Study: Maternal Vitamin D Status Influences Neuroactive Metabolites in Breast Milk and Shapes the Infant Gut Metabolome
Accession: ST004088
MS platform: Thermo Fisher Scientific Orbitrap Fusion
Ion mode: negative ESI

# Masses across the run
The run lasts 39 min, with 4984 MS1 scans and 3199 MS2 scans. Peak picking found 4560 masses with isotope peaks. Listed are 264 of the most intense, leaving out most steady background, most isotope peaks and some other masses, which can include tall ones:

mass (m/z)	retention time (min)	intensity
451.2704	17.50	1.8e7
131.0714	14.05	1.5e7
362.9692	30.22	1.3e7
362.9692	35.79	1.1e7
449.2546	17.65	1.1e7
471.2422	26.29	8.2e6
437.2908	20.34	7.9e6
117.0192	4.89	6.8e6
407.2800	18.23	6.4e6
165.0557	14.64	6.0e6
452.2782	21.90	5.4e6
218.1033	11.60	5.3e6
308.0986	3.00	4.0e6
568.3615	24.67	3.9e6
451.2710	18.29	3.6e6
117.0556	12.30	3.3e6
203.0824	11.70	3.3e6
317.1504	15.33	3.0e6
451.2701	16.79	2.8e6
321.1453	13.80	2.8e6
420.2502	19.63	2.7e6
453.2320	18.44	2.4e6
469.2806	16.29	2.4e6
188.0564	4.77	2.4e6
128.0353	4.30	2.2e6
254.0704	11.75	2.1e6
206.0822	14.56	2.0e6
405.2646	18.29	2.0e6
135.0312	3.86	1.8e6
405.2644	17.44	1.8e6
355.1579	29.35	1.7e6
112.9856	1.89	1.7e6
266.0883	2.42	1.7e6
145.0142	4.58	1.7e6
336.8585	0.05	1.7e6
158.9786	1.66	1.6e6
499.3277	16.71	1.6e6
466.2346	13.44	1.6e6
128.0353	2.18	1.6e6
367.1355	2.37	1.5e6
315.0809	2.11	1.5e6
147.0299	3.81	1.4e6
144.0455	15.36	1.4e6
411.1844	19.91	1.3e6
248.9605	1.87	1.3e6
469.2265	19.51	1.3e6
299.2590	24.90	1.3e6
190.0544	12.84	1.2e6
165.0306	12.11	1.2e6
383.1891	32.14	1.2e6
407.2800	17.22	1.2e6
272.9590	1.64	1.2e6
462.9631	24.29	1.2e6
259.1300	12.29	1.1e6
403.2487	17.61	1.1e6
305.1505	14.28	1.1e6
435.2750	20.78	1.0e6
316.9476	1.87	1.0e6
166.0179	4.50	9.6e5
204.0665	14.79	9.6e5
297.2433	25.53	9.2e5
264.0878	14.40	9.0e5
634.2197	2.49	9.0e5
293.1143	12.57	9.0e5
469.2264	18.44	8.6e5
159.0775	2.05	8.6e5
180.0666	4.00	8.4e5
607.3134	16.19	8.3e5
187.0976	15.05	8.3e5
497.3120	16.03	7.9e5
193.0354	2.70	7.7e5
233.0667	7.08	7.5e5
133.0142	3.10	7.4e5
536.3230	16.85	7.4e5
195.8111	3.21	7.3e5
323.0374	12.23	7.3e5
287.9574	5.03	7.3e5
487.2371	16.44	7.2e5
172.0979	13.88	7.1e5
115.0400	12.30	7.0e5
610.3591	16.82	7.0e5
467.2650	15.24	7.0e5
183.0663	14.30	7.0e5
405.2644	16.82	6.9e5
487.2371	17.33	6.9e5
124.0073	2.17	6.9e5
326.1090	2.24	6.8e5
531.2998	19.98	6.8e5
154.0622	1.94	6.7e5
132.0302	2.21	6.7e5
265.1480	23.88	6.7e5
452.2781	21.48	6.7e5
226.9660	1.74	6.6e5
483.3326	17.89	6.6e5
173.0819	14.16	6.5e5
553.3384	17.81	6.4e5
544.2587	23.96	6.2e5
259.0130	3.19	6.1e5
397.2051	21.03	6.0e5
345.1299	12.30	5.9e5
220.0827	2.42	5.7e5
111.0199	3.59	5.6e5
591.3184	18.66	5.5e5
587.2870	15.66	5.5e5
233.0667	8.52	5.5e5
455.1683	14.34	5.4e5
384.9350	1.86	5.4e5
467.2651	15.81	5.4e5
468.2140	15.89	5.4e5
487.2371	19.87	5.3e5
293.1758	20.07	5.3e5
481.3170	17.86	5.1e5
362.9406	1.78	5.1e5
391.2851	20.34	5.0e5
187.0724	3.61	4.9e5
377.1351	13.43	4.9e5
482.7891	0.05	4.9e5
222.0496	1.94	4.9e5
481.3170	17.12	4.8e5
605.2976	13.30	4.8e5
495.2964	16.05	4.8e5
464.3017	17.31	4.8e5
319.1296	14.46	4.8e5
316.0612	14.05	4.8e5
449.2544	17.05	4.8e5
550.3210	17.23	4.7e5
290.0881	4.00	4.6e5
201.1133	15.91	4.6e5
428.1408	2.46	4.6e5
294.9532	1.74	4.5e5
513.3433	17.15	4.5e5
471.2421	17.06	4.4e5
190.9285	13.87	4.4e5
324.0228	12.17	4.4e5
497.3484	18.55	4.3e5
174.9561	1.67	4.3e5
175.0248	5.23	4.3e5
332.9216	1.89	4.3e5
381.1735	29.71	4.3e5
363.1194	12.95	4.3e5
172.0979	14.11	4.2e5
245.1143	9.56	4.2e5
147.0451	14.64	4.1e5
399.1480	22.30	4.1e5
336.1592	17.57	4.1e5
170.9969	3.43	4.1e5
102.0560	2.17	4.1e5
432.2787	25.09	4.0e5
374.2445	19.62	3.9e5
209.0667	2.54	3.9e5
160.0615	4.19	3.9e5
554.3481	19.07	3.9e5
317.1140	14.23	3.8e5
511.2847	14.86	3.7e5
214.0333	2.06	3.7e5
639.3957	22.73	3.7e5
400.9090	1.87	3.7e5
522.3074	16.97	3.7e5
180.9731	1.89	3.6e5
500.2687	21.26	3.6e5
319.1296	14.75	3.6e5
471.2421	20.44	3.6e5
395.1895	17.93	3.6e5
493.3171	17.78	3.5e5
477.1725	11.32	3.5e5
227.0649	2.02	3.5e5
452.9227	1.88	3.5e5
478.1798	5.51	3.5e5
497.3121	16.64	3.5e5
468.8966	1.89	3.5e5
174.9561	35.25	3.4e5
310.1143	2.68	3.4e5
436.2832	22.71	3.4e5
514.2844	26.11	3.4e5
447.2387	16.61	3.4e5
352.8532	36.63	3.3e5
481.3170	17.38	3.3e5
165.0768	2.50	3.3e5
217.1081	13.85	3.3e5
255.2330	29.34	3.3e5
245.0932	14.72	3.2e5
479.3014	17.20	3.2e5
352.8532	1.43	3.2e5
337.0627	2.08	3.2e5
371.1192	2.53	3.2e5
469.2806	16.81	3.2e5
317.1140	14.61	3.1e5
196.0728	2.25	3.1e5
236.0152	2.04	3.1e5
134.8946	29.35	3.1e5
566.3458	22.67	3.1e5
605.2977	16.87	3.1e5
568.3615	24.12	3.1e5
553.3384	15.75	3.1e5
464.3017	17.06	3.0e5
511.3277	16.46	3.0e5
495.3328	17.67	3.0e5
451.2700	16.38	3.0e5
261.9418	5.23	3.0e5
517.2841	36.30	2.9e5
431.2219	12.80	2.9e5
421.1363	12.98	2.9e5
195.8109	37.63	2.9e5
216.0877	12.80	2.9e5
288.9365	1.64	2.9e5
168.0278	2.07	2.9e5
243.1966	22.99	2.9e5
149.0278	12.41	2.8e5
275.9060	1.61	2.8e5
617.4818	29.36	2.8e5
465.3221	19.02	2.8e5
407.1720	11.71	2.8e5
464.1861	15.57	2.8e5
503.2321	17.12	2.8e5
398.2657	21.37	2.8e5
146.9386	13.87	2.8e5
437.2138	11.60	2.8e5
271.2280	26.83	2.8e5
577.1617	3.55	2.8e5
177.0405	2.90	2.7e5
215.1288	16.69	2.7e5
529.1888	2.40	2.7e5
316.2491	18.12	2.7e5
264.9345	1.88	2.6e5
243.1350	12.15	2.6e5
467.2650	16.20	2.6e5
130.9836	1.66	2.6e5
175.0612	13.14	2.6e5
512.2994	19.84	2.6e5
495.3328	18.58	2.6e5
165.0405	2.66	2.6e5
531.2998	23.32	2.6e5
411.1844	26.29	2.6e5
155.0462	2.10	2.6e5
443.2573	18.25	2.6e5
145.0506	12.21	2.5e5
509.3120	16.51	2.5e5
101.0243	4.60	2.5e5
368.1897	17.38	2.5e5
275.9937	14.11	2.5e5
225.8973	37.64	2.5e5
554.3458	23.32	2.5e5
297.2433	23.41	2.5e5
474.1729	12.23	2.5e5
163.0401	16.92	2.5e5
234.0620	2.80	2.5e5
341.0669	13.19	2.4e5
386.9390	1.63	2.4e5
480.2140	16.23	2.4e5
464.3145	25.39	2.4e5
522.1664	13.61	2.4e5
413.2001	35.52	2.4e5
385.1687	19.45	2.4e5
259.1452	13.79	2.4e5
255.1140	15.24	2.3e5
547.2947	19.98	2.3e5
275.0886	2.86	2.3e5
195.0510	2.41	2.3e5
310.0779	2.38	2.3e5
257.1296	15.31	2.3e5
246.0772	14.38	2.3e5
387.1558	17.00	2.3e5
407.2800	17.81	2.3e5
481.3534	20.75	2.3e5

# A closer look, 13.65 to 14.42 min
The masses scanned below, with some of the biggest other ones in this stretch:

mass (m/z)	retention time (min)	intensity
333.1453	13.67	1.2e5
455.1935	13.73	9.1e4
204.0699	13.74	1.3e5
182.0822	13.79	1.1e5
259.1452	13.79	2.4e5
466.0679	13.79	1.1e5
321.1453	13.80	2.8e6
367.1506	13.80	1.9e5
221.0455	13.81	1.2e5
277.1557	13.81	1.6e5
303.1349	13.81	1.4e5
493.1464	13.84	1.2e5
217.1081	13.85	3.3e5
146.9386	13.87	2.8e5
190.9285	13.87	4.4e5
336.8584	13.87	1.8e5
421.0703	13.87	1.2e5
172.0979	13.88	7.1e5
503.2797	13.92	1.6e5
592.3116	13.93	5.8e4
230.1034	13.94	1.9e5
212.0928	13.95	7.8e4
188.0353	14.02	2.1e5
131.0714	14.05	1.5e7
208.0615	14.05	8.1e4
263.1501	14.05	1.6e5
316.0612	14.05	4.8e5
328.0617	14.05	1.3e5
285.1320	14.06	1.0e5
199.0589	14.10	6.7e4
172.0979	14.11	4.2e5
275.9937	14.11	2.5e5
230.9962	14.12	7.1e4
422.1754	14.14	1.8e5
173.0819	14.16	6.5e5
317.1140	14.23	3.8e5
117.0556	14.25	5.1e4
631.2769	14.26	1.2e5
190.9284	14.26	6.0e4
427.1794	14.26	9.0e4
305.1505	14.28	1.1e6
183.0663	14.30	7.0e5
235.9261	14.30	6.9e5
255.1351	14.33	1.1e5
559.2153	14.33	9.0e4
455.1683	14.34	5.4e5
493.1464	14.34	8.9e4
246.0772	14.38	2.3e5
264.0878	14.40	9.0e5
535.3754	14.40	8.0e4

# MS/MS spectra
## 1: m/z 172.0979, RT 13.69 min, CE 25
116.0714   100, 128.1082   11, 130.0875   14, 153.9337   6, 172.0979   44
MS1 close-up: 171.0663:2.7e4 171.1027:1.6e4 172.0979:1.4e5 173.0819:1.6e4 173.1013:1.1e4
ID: Ion C8H14NO3-, likely [M-H]- of C8H15NO3; structure open.
Fragment ions: m/z 116.0714 C5H10NO2-; m/z 128.1082 C7H14NO-; m/z 130.0875 C6H12NO2-; m/z 172.0979 C8H14NO3- (precursor)
Candidates for C8H15NO3 [M-H]-, with the chance of each: 0.32 3-methyl-2-(propanoylamino)butanoic acid, CCC(=O)NC(C(=O)O)C(C)C; 0.68 something else

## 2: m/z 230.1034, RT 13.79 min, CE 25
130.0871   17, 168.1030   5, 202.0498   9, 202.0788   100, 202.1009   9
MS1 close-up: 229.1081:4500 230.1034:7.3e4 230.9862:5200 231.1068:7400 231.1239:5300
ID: Ion C10H16NO5-, likely [M-H]- of C10H17NO5; structure open. Some main peaks are unassigned, so the spectrum may be mixed.

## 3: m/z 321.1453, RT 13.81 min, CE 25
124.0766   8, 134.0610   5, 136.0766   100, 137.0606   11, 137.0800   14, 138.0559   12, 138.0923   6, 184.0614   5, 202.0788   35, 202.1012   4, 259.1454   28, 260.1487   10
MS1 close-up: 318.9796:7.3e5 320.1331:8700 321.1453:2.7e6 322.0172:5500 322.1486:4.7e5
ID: Ion C16H21N2O5-; neutral C16H22N2O5, RDBE 7; structure open.
Fragment ions: m/z 124.0766 C7H10NO-; m/z 134.0610 C8H8NO-; m/z 136.0766 C8H10NO-; m/z 137.0606 C8H9O2-; m/z 138.0559 C7H8NO2-; m/z 138.0923 C8H12NO-; m/z 184.0614 C8H10NO4-; m/z 259.1454 C15H19N2O2-

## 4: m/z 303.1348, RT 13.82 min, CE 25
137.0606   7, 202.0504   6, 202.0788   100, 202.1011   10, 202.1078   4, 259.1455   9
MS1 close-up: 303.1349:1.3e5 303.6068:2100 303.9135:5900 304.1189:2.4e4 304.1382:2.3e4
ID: Comes out with scan 3, and together they fit one molecule, C16H22N2O5, as [M-H]- there and [M-H-H2O]- here. Going by this scan only: Tentative formulas, best first: C16H19N2O4- 0.75. Top candidate: [M-H]- of C16H20N2O4. Under C16H19N2O4-: peaks explained: 259.1455 C15H19N2O2-, 202.0504 C11H8NO3-, 137.0606 C8H9O2-. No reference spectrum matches.

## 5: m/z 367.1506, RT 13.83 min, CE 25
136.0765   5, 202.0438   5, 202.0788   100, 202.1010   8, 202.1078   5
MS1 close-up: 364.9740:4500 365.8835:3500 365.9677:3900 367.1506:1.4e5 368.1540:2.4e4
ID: Comes out with scan 3, and the two masses fit one molecule, C16H22N2O5, as [M-H]- there and [M+HCOO]- here. Without that clue: Tentative formulas, best first: C17H23N2O7- 0.47. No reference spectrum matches.

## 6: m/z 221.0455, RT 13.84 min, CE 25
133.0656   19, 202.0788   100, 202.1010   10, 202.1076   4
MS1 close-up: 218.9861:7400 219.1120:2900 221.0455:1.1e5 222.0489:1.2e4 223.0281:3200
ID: Best ion formula, uncertain: C11H9O5-. Some main peaks are unassigned, so the spectrum may be mixed.

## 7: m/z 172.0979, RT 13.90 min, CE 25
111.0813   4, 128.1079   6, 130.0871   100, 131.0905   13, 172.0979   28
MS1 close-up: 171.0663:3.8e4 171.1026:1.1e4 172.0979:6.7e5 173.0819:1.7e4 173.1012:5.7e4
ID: [M-H]- of C8H15NO3; a weak lead is N-acetyl-l-leucine, CC(=O)NC(CC(C)C)C(=O)O or something close to it.
Fragment ions: m/z 111.0813 C7H11O-; m/z 128.1079 C7H14NO-; m/z 130.0871 C6H12NO2-; m/z 172.0979 C8H14NO3- (precursor)

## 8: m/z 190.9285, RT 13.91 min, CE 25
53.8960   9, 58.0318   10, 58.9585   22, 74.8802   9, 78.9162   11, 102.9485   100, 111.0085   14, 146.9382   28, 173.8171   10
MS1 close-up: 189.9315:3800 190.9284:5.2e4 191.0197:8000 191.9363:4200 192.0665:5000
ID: Reads as inorganic or metal-containing ion.

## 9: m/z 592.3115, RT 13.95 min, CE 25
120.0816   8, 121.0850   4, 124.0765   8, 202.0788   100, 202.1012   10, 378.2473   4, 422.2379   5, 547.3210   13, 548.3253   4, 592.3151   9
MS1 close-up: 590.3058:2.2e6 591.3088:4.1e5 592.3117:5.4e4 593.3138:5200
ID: No formula scored well. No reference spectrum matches.

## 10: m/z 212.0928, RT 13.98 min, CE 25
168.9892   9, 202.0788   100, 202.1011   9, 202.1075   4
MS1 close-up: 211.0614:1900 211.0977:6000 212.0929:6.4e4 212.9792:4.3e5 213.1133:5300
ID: Elutes with scan 2, and together they fit one molecule, C10H17NO5, as [M-H]- there and [M-H-H2O]- here. So this ion is probably C10H14NO4-.

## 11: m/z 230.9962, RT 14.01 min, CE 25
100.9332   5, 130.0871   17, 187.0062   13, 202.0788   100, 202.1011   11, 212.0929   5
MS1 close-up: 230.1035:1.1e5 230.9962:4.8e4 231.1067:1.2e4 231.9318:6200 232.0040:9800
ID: Mass differences fit CO2 to 187.0062. No formula scored well. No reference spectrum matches.

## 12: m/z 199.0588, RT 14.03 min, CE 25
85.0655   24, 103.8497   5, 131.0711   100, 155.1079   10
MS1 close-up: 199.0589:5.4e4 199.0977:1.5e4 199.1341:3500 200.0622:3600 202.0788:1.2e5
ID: Best ion formula, uncertain: C7H12NaO5-. This ion alone may not settle the call.
Fragment ions: m/z 85.0655 C5H9O-; m/z 131.0711 C6H11O3-

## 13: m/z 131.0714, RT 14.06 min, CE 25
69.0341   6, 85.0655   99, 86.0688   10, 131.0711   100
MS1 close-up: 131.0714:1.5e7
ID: Ion formula C6H11O3-; adduct and structure open.
Fragment ions: m/z 69.0341 C4H5O-; m/z 85.0655 C5H9O-; m/z 131.0711 C6H11O3- (precursor)

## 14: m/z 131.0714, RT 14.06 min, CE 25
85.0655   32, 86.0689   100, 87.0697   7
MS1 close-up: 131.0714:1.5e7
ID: Ion formula C6H11O3-; adduct and structure open. Some main peaks are unassigned, so the spectrum may be mixed.

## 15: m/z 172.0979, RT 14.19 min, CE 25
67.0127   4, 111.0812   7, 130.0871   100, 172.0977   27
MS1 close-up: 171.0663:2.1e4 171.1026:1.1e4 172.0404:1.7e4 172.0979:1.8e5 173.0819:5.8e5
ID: Ion C8H14NO3-, likely [M-H]- of C8H15NO3; structure open.
Fragment ions: m/z 111.0812 C7H11O-; m/z 130.0871 C6H12NO2-; m/z 172.0977 C8H14NO3- (precursor)
Candidates for C8H15NO3 [M-H]-, with the chance of each: 0.36 N-acetyl-l-leucine, CC(=O)NC(CC(C)C)C(=O)O; 0.04 N-Acetyl-allo-isoleucine, CCC(C)C(NC(C)=O)C(=O)O; 0.04 N-acetyl-d-norleucine, CCCCC(NC(C)=O)C(=O)O; 0.56 something else

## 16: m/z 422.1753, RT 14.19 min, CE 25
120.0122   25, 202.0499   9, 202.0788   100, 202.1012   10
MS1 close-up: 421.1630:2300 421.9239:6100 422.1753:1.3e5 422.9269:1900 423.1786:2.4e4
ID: Tentative formulas, best first: C20H28N3O5S- 0.87. Top candidate: [M-H]- of C20H29N3O5S. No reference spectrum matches.

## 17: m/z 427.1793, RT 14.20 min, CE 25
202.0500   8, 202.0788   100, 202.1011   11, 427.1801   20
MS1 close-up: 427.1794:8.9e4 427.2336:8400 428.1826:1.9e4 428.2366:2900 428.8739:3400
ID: Tentative formulas, best first: C20H26F3N4OS- 0.24. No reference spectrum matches.

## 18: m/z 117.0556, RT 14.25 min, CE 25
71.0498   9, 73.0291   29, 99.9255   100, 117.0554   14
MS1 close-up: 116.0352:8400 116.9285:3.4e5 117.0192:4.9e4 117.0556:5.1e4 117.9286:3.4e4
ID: Best ion formula, uncertain: C5H9O3-. This spectrum alone may not be enough to confirm it. The spectrum may be mixed.

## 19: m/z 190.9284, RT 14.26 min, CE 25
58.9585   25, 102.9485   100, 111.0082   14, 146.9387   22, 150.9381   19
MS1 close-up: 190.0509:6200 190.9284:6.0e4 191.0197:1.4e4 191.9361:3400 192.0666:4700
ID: Reads as inorganic or metal-containing ion.

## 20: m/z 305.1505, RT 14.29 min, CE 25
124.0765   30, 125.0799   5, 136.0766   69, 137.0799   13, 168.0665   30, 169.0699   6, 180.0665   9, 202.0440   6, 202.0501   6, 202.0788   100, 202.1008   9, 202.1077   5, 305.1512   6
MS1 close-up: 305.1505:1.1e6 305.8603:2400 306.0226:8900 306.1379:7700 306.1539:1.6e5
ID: Best ion formula, uncertain: C16H21N2O4-. This spectrum alone may not be enough to confirm it.
Fragment ions: m/z 124.0765 C7H10NO-; m/z 136.0766 C8H10NO-; m/z 168.0665 C8H10NO3-; m/z 180.0665 C9H10NO3-; m/z 202.0501 C11H8NO3-; m/z 305.1512 C16H21N2O4- (precursor)

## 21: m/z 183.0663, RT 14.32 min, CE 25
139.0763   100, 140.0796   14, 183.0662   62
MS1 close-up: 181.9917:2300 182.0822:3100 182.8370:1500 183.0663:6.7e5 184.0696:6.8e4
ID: Ion C9H11O4-, likely [M-H]- of C9H12O4; structure open.
Fragment ions: m/z 139.0763 C8H11O2-; m/z 183.0662 C9H11O4- (precursor)

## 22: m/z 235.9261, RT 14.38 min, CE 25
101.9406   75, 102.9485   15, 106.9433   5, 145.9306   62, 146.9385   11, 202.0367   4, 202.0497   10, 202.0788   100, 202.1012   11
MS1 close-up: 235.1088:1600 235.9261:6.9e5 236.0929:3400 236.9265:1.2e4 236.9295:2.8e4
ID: Reads as inorganic or metal-containing ion.

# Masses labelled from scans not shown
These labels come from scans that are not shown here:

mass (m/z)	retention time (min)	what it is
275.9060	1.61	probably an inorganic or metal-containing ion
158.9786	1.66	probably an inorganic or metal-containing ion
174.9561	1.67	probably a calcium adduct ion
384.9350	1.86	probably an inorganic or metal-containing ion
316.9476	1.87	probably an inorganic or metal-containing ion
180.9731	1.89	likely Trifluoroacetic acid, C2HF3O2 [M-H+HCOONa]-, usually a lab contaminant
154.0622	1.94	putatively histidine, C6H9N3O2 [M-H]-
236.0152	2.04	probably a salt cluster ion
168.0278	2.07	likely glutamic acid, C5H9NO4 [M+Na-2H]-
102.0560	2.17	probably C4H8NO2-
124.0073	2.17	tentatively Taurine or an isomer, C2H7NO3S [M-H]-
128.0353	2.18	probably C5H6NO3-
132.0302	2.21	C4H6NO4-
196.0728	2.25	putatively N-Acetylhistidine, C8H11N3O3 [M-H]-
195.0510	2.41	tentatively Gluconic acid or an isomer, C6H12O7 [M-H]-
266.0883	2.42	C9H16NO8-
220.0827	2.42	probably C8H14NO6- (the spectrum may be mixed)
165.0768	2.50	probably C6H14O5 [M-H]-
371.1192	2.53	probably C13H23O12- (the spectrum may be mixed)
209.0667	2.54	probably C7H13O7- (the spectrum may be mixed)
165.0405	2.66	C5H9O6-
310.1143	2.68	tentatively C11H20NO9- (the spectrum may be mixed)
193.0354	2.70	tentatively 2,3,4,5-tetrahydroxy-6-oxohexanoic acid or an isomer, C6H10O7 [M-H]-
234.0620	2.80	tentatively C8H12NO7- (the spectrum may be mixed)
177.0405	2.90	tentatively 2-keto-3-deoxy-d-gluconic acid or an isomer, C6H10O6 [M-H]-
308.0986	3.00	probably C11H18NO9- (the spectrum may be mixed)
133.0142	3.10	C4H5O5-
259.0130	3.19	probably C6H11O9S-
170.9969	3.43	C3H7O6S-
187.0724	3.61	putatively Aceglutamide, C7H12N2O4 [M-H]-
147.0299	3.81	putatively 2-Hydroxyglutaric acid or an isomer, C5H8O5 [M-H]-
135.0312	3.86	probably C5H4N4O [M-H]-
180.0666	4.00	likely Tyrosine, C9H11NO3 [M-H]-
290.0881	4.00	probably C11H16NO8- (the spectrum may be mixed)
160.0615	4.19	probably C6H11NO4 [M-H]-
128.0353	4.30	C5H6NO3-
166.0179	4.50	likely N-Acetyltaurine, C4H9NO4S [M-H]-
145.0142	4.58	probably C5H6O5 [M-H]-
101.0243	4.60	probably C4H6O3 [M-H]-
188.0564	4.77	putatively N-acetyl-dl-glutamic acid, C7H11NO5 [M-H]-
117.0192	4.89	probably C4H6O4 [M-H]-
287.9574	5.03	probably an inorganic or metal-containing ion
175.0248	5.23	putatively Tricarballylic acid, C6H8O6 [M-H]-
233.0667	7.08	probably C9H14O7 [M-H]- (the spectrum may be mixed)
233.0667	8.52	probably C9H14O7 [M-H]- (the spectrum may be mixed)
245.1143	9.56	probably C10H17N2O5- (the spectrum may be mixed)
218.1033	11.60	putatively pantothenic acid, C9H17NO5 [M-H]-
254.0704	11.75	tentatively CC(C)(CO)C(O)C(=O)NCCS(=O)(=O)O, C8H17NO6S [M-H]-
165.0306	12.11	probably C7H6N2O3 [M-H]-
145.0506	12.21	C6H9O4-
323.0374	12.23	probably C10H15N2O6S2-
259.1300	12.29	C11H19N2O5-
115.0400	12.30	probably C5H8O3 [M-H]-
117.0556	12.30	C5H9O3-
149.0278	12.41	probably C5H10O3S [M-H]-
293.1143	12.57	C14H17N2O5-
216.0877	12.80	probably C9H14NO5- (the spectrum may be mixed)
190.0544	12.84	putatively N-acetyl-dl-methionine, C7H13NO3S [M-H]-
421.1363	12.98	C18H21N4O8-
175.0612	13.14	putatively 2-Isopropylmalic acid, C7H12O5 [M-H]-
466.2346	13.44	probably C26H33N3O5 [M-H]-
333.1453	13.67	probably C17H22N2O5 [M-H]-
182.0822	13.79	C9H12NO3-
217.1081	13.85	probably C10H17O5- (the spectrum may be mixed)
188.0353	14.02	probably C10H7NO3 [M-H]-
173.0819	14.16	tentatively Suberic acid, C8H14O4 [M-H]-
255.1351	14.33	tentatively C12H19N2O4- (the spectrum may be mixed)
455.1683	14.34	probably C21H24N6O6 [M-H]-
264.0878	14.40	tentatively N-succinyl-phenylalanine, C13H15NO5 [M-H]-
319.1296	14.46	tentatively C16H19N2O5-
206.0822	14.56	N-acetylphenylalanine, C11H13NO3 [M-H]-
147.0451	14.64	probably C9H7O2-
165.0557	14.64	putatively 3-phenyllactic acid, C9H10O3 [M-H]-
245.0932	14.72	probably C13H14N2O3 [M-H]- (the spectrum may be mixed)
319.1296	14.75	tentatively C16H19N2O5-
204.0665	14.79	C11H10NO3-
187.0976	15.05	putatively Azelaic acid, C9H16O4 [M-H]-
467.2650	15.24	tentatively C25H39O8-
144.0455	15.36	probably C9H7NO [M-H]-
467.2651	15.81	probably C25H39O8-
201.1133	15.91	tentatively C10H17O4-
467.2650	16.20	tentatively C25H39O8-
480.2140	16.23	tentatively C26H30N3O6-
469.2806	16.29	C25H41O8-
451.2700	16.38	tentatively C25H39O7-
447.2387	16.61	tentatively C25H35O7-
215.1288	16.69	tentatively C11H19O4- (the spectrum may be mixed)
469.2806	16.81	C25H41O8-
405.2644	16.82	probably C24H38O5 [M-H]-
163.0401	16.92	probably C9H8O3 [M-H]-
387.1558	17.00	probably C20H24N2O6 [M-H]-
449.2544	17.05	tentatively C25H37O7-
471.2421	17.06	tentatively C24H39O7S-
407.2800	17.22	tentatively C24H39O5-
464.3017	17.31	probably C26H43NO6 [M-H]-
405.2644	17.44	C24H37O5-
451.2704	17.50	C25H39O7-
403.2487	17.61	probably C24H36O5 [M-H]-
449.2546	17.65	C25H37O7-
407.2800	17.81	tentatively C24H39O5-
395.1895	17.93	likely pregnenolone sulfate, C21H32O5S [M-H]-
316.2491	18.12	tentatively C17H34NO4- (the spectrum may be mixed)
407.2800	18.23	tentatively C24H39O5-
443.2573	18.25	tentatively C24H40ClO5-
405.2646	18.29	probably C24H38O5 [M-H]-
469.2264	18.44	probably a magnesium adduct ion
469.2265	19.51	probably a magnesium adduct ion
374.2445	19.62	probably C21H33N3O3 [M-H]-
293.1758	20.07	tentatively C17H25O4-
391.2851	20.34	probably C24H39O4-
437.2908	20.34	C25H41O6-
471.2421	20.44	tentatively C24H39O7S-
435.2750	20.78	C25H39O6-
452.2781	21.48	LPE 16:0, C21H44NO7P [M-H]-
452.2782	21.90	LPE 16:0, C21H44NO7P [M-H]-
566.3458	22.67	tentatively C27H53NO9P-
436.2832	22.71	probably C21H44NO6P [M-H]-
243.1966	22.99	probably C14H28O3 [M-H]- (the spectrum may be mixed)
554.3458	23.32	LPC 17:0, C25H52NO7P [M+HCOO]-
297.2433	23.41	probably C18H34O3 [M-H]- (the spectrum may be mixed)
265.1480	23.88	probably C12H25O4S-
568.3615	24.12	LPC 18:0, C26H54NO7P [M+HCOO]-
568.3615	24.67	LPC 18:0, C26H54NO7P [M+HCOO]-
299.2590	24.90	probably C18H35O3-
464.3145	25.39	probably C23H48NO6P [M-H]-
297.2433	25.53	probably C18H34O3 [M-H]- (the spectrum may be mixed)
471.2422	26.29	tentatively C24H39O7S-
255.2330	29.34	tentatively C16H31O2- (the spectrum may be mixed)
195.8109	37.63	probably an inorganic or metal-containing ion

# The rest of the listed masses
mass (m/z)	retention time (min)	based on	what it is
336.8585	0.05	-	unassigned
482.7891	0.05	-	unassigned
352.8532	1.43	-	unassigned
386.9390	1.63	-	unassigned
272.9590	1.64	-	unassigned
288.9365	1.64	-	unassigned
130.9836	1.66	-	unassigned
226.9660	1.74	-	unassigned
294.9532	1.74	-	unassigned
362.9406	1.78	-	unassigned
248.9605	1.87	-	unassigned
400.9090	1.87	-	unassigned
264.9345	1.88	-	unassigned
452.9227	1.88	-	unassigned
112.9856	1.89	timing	probably [M-H]- of the molecule that gives 180.9731 (likely Trifluoroacetic acid), usually a lab contaminant
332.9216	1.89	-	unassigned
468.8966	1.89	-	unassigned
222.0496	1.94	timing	probably [M-H+HCOONa]- of the molecule that gives 154.0622 (putatively histidine)
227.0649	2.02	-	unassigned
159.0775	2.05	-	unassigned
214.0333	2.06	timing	probably [M-H+HCOONa]- of the molecule that gives 168.0278 (likely glutamic acid)
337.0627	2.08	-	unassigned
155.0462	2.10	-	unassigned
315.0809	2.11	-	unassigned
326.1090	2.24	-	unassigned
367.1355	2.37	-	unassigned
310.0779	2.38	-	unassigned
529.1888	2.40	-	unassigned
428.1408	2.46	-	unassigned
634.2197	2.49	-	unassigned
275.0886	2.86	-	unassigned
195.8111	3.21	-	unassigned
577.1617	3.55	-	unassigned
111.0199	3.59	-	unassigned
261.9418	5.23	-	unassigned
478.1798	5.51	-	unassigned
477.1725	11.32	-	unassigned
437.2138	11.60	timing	probably [2M-H]- of the molecule that gives 218.1033 (putatively pantothenic acid)
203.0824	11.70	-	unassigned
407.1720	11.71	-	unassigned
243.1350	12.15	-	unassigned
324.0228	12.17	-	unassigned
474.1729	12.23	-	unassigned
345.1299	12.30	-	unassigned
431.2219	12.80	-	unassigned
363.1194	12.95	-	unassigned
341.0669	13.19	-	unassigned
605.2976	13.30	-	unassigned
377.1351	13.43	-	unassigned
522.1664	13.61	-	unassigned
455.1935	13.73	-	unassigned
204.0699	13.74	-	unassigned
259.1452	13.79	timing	probably an in-source fragment of the molecule that gives 321.1453 (C16H22N2O5)
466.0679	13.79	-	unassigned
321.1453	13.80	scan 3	C16H21N2O5-, which with 367.1506, 303.1349 and 259.1452 fits [M-H]- of C16H22N2O5
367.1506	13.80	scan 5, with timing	probably [M+HCOO]- of the molecule that gives 321.1453 (C16H22N2O5)
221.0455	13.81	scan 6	tentatively C11H9O5- (the spectrum may be mixed)
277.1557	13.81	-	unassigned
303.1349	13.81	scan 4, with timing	probably [M-H-H2O]- of the molecule that gives 321.1453 (C16H22N2O5)
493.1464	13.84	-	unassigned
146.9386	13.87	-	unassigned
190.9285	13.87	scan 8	probably an inorganic or metal-containing ion
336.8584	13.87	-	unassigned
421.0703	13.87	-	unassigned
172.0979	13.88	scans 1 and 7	tentatively N-acetyl-l-leucine or an isomer, C8H15NO3 [M-H]-
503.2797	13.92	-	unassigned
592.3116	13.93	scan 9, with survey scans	probably an isotope peak of 589.3029
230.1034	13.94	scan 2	probably C10H17NO5 [M-H]- (the spectrum may be mixed)
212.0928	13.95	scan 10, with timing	probably [M-H-H2O]- of the molecule that gives 230.1034 (C10H17NO5)
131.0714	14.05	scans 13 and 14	C6H11O3-, which with 199.0589, 263.1501 and 285.1320 fits [M-H]- of C6H12O3
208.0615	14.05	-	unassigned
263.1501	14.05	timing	probably [2M-H]- of the molecule that gives 131.0714 (C6H12O3)
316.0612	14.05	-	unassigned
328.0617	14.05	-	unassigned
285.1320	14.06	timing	probably [2M+Na-2H]- of the molecule that gives 131.0714 (C6H12O3)
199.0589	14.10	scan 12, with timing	probably [M-H+HCOONa]- of the molecule that gives 131.0714 (C6H12O3)
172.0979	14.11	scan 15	probably C8H15NO3 [M-H]-
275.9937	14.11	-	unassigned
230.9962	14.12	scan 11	unassigned
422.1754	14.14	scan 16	unassigned
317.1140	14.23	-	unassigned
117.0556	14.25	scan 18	tentatively C5H9O3- (the spectrum may be mixed)
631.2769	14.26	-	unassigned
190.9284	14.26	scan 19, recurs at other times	probably an inorganic or metal-containing ion (perhaps background, or a peak's tail)
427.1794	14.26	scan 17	unassigned
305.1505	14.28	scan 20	tentatively C16H21N2O4-
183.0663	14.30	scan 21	probably C9H12O4 [M-H]-
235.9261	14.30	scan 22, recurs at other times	probably an inorganic or metal-containing ion (perhaps background, or a peak's tail)
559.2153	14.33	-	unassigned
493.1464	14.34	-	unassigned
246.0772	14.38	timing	probably [M-H-H2O]- of the molecule that gives 264.0878 (tentatively N-succinyl-phenylalanine)
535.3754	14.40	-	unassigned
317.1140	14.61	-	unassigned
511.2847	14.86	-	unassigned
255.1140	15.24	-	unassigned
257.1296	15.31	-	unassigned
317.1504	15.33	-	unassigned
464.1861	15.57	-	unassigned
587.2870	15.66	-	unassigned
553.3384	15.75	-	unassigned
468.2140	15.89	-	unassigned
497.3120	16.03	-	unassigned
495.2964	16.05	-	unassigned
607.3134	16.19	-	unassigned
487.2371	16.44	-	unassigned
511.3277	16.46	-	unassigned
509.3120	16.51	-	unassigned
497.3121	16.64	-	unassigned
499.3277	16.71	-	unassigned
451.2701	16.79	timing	probably [M+HCOO]- of the molecule that gives 405.2644 (C24H38O5)
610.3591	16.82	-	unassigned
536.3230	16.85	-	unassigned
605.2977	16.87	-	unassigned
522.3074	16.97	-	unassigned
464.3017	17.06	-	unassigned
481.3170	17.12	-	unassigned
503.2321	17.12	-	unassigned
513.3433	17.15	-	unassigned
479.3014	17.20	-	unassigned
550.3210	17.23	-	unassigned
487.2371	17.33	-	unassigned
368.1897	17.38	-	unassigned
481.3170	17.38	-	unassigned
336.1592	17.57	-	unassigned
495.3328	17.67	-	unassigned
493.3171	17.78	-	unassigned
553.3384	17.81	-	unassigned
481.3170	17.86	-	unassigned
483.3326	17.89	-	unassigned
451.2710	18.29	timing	probably [M+HCOO]- of the molecule that gives 405.2646 (C24H38O5)
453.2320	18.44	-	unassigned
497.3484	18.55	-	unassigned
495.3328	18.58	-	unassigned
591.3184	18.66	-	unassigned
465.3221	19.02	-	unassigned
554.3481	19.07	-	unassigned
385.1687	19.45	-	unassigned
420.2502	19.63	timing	probably [M+HCOO]- of the molecule that gives 374.2445 (C21H33N3O3)
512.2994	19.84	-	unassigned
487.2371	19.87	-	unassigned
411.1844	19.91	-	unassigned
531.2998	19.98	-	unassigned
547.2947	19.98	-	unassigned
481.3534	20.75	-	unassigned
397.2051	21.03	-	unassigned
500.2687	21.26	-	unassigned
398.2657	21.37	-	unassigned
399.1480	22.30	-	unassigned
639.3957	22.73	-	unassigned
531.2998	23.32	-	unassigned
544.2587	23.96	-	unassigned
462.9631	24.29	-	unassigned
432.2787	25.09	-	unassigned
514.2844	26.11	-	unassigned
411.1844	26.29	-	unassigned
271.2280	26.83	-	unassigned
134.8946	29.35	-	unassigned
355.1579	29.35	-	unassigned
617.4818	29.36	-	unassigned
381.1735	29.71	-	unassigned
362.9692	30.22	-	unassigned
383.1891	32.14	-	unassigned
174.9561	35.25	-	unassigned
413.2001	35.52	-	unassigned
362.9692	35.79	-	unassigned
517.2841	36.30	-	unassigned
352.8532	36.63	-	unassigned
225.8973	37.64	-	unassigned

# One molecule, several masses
- At 1.89 min, 2 masses probably come from one molecule, likely Trifluoroacetic acid (C2HF3O2), usually a lab contaminant: 180.9731 [M-H+HCOONa]- and 112.9856 [M-H]-.
- At 1.94 min, 2 masses probably come from one molecule, putatively histidine (C6H9N3O2): 154.0622 [M-H]- and 222.0496 [M-H+HCOONa]-.
- At 2.07 min, 2 masses probably come from one molecule, likely glutamic acid (C5H9NO4): 168.0278 [M+Na-2H]- and 214.0333 [M-H+HCOONa]-.
- At 11.60 min, 2 masses probably come from one molecule, putatively pantothenic acid (C9H17NO5): 218.1033 [M-H]- and 437.2138 [2M-H]-.
- At 13.80 min, 4 masses probably come from one molecule, C16H22N2O5: 321.1453 [M-H]-, 367.1506 [M+HCOO]-, 303.1349 [M-H-H2O]- and 259.1452 fragment.
- At 13.94 min, 2 masses probably come from one molecule, C10H17NO5: 230.1034 [M-H]- and 212.0928 [M-H-H2O]-.
- At 14.05 min, 4 masses probably come from one molecule, C6H12O3: 131.0714 [M-H]-, 199.0589 [M-H+HCOONa]-, 263.1501 [2M-H]- and 285.1320 [2M+Na-2H]-.
- At 14.40 min, 2 masses probably come from one molecule, tentatively N-succinyl-phenylalanine (C13H15NO5): 264.0878 [M-H]- and 246.0772 [M-H-H2O]-.
- At 16.82 min, 2 masses probably come from one molecule, C24H38O5: 405.2644 [M-H]- and 451.2701 [M+HCOO]-.
- At 18.29 min, 2 masses probably come from one molecule, C24H38O5: 405.2646 [M-H]- and 451.2710 [M+HCOO]-.
- At 19.62 min, 2 masses probably come from one molecule, C21H33N3O3: 374.2445 [M-H]- and 420.2502 [M+HCOO]-.